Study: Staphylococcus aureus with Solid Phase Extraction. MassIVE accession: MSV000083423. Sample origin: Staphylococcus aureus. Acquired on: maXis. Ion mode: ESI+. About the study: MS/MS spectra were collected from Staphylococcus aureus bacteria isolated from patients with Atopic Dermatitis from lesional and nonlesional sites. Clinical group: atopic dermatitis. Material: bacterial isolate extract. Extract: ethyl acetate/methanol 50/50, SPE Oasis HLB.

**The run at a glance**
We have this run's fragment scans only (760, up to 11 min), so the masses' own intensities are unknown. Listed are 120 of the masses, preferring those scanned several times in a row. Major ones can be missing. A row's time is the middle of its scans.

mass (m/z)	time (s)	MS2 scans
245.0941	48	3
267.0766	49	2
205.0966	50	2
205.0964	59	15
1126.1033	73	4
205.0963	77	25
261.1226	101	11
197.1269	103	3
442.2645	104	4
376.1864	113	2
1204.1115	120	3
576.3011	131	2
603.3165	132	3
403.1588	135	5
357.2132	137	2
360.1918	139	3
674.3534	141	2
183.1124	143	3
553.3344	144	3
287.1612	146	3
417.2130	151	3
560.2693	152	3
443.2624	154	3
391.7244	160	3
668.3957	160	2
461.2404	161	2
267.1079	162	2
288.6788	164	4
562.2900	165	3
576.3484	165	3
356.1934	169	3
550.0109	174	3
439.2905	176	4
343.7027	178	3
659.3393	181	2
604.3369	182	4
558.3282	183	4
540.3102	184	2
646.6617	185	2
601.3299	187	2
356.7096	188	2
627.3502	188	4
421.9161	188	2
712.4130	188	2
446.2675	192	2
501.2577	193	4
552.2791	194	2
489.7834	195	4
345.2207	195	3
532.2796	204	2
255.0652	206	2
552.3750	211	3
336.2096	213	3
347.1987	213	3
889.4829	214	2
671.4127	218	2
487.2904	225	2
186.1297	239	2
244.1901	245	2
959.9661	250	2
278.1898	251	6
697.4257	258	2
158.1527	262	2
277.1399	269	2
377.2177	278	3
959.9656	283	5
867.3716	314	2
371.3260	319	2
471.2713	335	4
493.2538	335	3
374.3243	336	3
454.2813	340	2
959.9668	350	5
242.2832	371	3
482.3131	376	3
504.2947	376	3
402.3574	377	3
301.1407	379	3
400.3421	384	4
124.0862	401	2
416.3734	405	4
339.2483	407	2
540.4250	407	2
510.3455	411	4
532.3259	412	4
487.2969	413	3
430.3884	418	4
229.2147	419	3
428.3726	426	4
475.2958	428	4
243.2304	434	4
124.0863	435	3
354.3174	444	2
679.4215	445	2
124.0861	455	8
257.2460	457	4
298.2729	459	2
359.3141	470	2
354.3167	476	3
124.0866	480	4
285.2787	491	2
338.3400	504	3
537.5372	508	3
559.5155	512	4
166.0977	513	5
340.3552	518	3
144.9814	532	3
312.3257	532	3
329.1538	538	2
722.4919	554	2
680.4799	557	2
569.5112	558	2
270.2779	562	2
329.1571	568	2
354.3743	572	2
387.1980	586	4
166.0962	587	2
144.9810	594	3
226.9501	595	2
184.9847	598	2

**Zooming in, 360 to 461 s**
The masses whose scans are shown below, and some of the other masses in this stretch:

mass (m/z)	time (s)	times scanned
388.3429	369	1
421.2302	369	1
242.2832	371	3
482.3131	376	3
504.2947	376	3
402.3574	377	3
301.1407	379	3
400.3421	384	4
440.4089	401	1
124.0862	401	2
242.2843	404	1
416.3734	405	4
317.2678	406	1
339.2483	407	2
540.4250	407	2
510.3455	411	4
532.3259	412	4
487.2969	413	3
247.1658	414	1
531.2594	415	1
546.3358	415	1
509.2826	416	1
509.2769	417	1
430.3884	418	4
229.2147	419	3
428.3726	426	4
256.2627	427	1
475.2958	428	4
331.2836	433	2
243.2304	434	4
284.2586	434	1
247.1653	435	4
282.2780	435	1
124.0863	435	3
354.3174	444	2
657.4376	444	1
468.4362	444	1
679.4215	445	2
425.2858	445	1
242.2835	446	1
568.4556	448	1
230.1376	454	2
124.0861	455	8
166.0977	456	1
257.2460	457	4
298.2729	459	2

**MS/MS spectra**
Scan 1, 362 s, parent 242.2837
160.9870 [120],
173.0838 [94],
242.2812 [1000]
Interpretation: The ion is C16H36N+. A better scan would help confirm this.

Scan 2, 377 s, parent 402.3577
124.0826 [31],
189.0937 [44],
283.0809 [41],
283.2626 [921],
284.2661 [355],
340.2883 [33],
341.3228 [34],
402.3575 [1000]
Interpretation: [M]+ of C23H48NO4; a weak lead is 2-hexadecanoyloxyethyl-bis(2-hydroxyethyl)-methylazanium, CCCCCCCCCCCCCCCC(=O)OCC[N+](C)(CCO)CCO or something close to it. A better scan would help confirm this.

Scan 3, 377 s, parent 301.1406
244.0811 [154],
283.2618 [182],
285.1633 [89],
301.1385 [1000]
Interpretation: Best ion formula, uncertain: C16H22NaO4+. A better scan would help confirm this.

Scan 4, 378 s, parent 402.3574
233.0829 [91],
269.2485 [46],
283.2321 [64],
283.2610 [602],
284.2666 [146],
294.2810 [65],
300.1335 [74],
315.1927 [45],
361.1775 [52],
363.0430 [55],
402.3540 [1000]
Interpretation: [M]+ of C23H48NO4; a weak lead is 2-hexadecanoyloxyethyl-bis(2-hydroxyethyl)-methylazanium, CCCCCCCCCCCCCCCC(=O)OCC[N+](C)(CCO)CCO or something close to it. A better scan would help confirm this.

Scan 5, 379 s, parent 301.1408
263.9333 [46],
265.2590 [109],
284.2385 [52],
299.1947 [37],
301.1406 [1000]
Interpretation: Best ion formula, uncertain: C16H22NaO4+. A better scan would help confirm this.

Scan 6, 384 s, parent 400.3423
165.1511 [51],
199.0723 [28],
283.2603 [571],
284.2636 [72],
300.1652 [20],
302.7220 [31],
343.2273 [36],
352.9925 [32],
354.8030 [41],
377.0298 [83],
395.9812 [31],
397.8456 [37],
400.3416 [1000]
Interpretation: Best ion formula, uncertain: C23H46NO4+.

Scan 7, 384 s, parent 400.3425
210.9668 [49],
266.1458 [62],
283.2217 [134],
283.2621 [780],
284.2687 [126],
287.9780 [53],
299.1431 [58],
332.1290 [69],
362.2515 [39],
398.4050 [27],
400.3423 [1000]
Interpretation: Best ion formula, uncertain: C23H46NO4+.

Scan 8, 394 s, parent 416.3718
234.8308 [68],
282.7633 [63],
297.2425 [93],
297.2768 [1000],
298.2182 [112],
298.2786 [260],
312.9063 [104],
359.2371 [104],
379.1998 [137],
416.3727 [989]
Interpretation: Best ion formula, uncertain: C24H50NO4+.
Ranked candidates for C24H46O4 [M+NH4]+: Dilauroyl peroxide, CCCCCCCCCCCC(=O)OOC(=O)CCCCCCCCCCC (20%) | not listed (80%)

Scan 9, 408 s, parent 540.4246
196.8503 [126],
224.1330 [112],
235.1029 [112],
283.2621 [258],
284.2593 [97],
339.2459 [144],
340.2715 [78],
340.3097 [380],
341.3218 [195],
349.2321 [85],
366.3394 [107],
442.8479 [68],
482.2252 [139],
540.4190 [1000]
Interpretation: Best ion formula, uncertain: C31H58NO6+. A better scan would help confirm this.

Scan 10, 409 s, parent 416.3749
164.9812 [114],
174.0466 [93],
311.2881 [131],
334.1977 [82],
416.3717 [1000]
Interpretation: Best ion formula, uncertain: C24H50NO4+. A better scan would help confirm this.

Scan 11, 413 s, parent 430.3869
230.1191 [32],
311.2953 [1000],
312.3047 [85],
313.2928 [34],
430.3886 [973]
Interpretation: Best ion formula, uncertain: C25H52NO4+. A better scan would help confirm this.

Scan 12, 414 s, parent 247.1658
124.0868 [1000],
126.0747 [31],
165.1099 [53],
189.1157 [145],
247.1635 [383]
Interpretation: Best ion formula, uncertain: C12H19N6+.

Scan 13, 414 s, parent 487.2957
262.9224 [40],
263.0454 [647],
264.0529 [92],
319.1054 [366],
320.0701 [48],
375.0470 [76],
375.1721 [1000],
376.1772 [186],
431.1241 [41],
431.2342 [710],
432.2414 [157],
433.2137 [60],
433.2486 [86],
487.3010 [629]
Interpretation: [M+H]+ of C29H43O4P; best candidate, uncertain: CC(C)(C)c1cc2c(c(C(C)(C)C)c1)OP(=O)(O)Oc1c(cc(C(C)(C)C)cc1C(C)(C)C)C2. Class: Organic phosphoric acids and derivatives.
Ranked candidates for C29H43O4P [M+H]+: CC(C)(C)c1cc2c(c(C(C)(C)C)c1)OP(=O)(O)Oc1c(cc(C(C)(C)C)cc1C(C)(C)C)C2 (51%) | CC(C)(C)c1ccc2c(C(C)(C)C)c1Cc1c(C(C)(C)C)ccc(c1C(C)(C)C)OP(=O)(O)O2 (4%) | COP1(=O)Oc2c(cc(C(C)(C)C)cc2C(C)(C)C)-c2cc(C(C)(C)C)cc(C(C)(C)C)c2O1 (4%) | CC(C)(C)c1cc2c(c(C(C)(C)C)c1)Cc1c(cc(C(C)(C)C)cc1C(C)(C)C)OP(=O)(O)O2 (4%) | not listed (37%)

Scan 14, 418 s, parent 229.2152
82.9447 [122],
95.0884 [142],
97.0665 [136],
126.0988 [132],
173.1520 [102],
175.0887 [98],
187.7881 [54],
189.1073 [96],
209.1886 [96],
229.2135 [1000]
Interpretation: Best ion formula, uncertain: C14H29O2+. A better scan would help confirm this.

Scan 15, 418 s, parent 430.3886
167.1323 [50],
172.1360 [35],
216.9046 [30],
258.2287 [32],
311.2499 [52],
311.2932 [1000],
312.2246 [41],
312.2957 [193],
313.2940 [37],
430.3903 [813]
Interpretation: Best ion formula, uncertain: C25H52NO4+. A better scan would help confirm this.

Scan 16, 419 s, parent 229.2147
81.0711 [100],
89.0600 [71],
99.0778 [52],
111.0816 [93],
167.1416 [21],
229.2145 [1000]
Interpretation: Ion C14H29O2+, likely [M+H]+ of C14H28O2; structure open.
Ranked candidates for C14H28O2 [M+H]+: Decyl butyrate, CCCCCCCCCCOC(=O)CCC (6%) | Myristic acid, CCCCCCCCCCCCCC(=O)O (4%) | CCCCCOC1CCCCC1OCCC (in silico) (4%) | not listed (86%)

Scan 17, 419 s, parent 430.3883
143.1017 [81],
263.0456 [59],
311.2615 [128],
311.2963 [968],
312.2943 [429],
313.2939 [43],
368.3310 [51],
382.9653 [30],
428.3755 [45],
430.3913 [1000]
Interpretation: [M]+ of C25H52NO4; a weak lead is bis(2-hydroxyethyl)-methyl-(2-octadecanoyloxyethyl)azanium, CCCCCCCCCCCCCCCCCC(=O)OCC[N+](C)(CCO)CCO or something close to it.

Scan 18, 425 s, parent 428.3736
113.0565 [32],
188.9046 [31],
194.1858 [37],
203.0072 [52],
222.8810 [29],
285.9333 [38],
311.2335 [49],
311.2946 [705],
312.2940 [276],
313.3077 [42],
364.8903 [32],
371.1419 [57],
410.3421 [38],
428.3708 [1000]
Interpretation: Best ion formula, uncertain: C25H50NO4+. A better scan would help confirm this.

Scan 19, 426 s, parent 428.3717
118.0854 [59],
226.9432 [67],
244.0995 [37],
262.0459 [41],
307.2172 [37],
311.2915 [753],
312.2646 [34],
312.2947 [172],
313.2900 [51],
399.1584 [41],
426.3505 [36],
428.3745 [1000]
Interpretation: Best ion formula, uncertain: C25H50NO4+.

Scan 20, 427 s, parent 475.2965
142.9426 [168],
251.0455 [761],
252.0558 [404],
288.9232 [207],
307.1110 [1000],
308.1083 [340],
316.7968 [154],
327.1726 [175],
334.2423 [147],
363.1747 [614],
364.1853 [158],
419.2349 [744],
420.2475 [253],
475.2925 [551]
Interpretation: [M+H]+ of C28H43O4P; best candidate, uncertain: bis(2,4-ditert-butylphenyl) hydrogen phosphate, CC(C)(C)c1ccc(OP(=O)(O)Oc2ccc(C(C)(C)C)cc2C(C)(C)C)c(C(C)(C)C)c1. Class: Organic phosphoric acids and derivatives.
Ranked candidates for C28H43O4P [M+H]+: bis(2,4-ditert-butylphenyl) hydrogen phosphate, CC(C)(C)c1ccc(OP(=O)(O)Oc2ccc(C(C)(C)C)cc2C(C)(C)C)c(C(C)(C)C)c1 (64%) | not listed (36%)

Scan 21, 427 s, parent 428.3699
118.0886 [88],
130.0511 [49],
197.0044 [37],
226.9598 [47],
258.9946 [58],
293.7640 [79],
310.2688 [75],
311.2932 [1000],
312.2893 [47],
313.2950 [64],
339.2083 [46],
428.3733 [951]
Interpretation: Best ion formula, uncertain: C25H50NO4+. A better scan would help confirm this.

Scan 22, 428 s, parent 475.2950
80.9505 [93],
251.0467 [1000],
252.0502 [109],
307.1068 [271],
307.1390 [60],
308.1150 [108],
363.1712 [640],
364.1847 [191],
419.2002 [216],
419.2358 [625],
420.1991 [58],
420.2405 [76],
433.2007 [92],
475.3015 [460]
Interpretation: [M+H]+ of C28H43O4P; best candidate, uncertain: bis(2,4-ditert-butylphenyl) hydrogen phosphate, CC(C)(C)c1ccc(OP(=O)(O)Oc2ccc(C(C)(C)C)cc2C(C)(C)C)c(C(C)(C)C)c1. Class: Organic phosphoric acids and derivatives.
Ranked candidates for C28H43O4P [M+H]+: bis(2,4-ditert-butylphenyl) hydrogen phosphate, CC(C)(C)c1ccc(OP(=O)(O)Oc2ccc(C(C)(C)C)cc2C(C)(C)C)c(C(C)(C)C)c1 (55%) | not listed (45%)

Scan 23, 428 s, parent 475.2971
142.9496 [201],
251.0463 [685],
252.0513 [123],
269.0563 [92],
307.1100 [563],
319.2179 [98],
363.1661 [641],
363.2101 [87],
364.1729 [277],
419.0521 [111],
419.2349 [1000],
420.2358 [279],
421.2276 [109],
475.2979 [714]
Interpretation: Ion C28H44O4P+, likely [M+H]+ of C28H43O4P; structure open. Class: Organic phosphoric acids and derivatives.

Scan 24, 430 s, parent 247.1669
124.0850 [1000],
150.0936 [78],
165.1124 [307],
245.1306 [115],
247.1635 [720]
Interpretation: The ion is C12H19N6+. A better scan would help confirm this.

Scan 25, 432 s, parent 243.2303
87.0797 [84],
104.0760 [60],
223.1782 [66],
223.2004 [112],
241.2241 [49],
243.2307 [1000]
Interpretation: Best ion formula, uncertain: C15H31O2+.

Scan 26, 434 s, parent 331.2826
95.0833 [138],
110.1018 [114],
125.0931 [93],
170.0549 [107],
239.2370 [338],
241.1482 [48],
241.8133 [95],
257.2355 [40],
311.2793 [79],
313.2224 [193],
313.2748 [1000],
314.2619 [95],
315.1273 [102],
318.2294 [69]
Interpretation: Tentatively the lipid MG 16:0 (C19H38O4, [M+H]+).

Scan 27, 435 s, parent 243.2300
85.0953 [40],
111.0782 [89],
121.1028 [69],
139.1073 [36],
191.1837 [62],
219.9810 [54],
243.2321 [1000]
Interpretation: The ion is C15H31O2+. A better scan would help confirm this.

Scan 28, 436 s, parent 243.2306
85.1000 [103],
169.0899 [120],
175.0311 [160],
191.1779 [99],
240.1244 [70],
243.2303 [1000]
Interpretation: Best ion formula, uncertain: C15H31O2+.

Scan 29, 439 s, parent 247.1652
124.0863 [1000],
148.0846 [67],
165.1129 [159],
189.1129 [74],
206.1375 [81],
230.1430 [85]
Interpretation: The ion is C12H19N6+. A better scan would help confirm this.

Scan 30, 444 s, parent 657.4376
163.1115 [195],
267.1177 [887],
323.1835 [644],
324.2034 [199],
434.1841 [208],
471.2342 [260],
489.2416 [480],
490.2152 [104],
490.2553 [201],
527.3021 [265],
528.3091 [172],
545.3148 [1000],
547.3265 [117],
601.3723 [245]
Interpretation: [M+H]+ of C39H60O8; best candidate, uncertain: CC(C)(C)c1cc(CCC(=O)OCC(CO)(CO)COC(=O)CCc2cc(C(C)(C)C)c(O)c(C(C)(C)C)c2)cc(C(C)(C)C)c1O. Class: Benzene and substituted derivatives. A better scan would help confirm this.
Ranked candidates for C39H60O8 [M+H]+: CC(C)(C)c1cc(CCC(=O)OCC(CO)(CO)COC(=O)CCc2cc(C(C)(C)C)c(O)c(C(C)(C)C)c2)cc(C(C)(C)C)c1O (52%) | CC(C)(C)c1cc(CCC(=O)OCC(C)(COC(=O)CCc2cc(C(C)(C)C)c(O)c(C(C)(C)C)c2)C(O)O)cc(C(C)(C)C)c1O (3%) | not listed (45%)

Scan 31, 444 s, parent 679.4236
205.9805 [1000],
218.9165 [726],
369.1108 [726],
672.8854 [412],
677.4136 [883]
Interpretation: Appears at about the same time as scan 30, and together they fit one molecule, C39H60O8, as [M+H]+ there and [M+Na]+ here. The ion is then C39H60NaO8+.

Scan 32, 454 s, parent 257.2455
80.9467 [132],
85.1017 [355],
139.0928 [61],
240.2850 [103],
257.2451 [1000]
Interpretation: Best ion formula, uncertain: C16H33O2+.

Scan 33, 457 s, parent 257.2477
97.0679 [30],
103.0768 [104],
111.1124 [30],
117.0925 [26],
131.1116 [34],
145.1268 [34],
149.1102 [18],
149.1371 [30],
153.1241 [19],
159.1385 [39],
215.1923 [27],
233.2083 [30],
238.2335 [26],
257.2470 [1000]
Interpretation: Ion C16H33O2+, likely [M+H]+ of C16H32O2; structure open.

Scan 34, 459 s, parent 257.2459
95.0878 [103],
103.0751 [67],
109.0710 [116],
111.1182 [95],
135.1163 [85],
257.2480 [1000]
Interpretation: Best ion formula, uncertain: C16H33O2+.

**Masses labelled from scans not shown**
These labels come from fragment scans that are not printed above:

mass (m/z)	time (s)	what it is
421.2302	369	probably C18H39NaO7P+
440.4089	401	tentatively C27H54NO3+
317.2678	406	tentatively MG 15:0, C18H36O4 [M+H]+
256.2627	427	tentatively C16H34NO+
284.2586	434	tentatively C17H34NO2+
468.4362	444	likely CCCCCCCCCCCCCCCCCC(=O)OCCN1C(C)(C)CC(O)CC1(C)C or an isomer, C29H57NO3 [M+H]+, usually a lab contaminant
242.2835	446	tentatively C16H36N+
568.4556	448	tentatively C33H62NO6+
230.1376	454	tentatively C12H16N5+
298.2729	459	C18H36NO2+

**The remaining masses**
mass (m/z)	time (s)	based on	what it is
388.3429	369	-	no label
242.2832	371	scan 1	probably C16H36N+
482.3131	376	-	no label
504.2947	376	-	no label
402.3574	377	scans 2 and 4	tentatively 2-hexadecanoyloxyethyl-bis(2-hydroxyethyl)-methylazanium or an isomer, C23H48NO4 [M]+, usually a lab contaminant
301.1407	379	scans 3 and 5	tentatively C16H22NaO4+
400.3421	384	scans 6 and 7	tentatively C23H46NO4+
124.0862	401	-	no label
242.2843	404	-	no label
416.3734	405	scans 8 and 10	tentatively C24H50NO4+
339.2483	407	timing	probably [M+Na]+ of the molecule that gives 317.2678 (tentatively MG 15:0)
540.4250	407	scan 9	tentatively C31H58NO6+
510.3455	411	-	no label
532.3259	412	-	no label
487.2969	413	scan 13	tentatively CC(C)(C)c1cc2c(c(C(C)(C)C)c1)OP(=O)(O)Oc1c(cc(C(C)(C)C)cc1C(C)(C)C)C2, C29H43O4P [M+H]+, usually a lab contaminant
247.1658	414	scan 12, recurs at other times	tentatively C12H19N6+ (perhaps background, or a peak's tail)
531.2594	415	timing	probably [M+2Na-H]+ of the molecule that gives 487.2969 (C29H43O4P), usually a lab contaminant
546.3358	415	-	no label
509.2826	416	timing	probably [M+Na]+ of the molecule that gives 487.2969 (C29H43O4P), usually a lab contaminant
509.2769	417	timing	probably [M+Na]+ of the molecule that gives 487.2969 (C29H43O4P), usually a lab contaminant
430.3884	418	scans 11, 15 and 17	tentatively bis(2-hydroxyethyl)-methyl-(2-octadecanoyloxyethyl)azanium or an isomer, C25H52NO4 [M]+, usually a lab contaminant
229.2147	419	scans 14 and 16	probably C14H28O2 [M+H]+
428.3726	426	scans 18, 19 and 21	tentatively C25H50NO4+
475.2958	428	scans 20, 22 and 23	tentatively bis(2,4-ditert-butylphenyl) hydrogen phosphate, C28H43O4P [M+H]+, usually a lab contaminant
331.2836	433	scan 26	tentatively MG 16:0, C19H38O4 [M+H]+
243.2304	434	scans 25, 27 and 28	tentatively C15H31O2+
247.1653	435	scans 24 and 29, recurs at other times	probably C12H19N6+ (perhaps background, or a peak's tail)
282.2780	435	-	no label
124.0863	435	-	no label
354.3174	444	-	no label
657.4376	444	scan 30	tentatively CC(C)(C)c1cc(CCC(=O)OCC(CO)(CO)COC(=O)CCc2cc(C(C)(C)C)c(O)c(C(C)(C)C)c2)cc(C(C)(C)C)c1O, C39H60O8 [M+H]+, usually a lab contaminant
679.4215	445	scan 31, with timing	probably [M+Na]+ of the molecule that gives 657.4376 (C39H60O8), usually a lab contaminant
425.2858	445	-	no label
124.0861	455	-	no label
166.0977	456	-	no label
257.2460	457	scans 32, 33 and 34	probably C16H32O2 [M+H]+

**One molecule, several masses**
- At 406 s, 2 masses probably come from one molecule, tentatively MG 15:0 (C18H36O4): 317.2678 [M+H]+ and 339.2483 [M+Na]+.
- At 413 s, 4 masses probably come from one molecule, tentatively CC(C)(C)c1cc2c(c(C(C)(C)C)c1)OP(=O)(O)Oc1c(cc(C(C)(C)C)cc1C(C)(C)C)C2 (C29H43O4P), usually a lab contaminant: 487.2969 [M+H]+, 509.2769 [M+Na]+, 509.2826 [M+Na]+ and 531.2594 [M+2Na-H]+.
- At 444 s, 2 masses probably come from one molecule, tentatively CC(C)(C)c1cc(CCC(=O)OCC(CO)(CO)COC(=O)CCc2cc(C(C)(C)C)c(O)c(C(C)(C)C)c2)cc(C(C)(C)C)c1O (C39H60O8), usually a lab contaminant: 657.4376 [M+H]+ and 679.4215 [M+Na]+.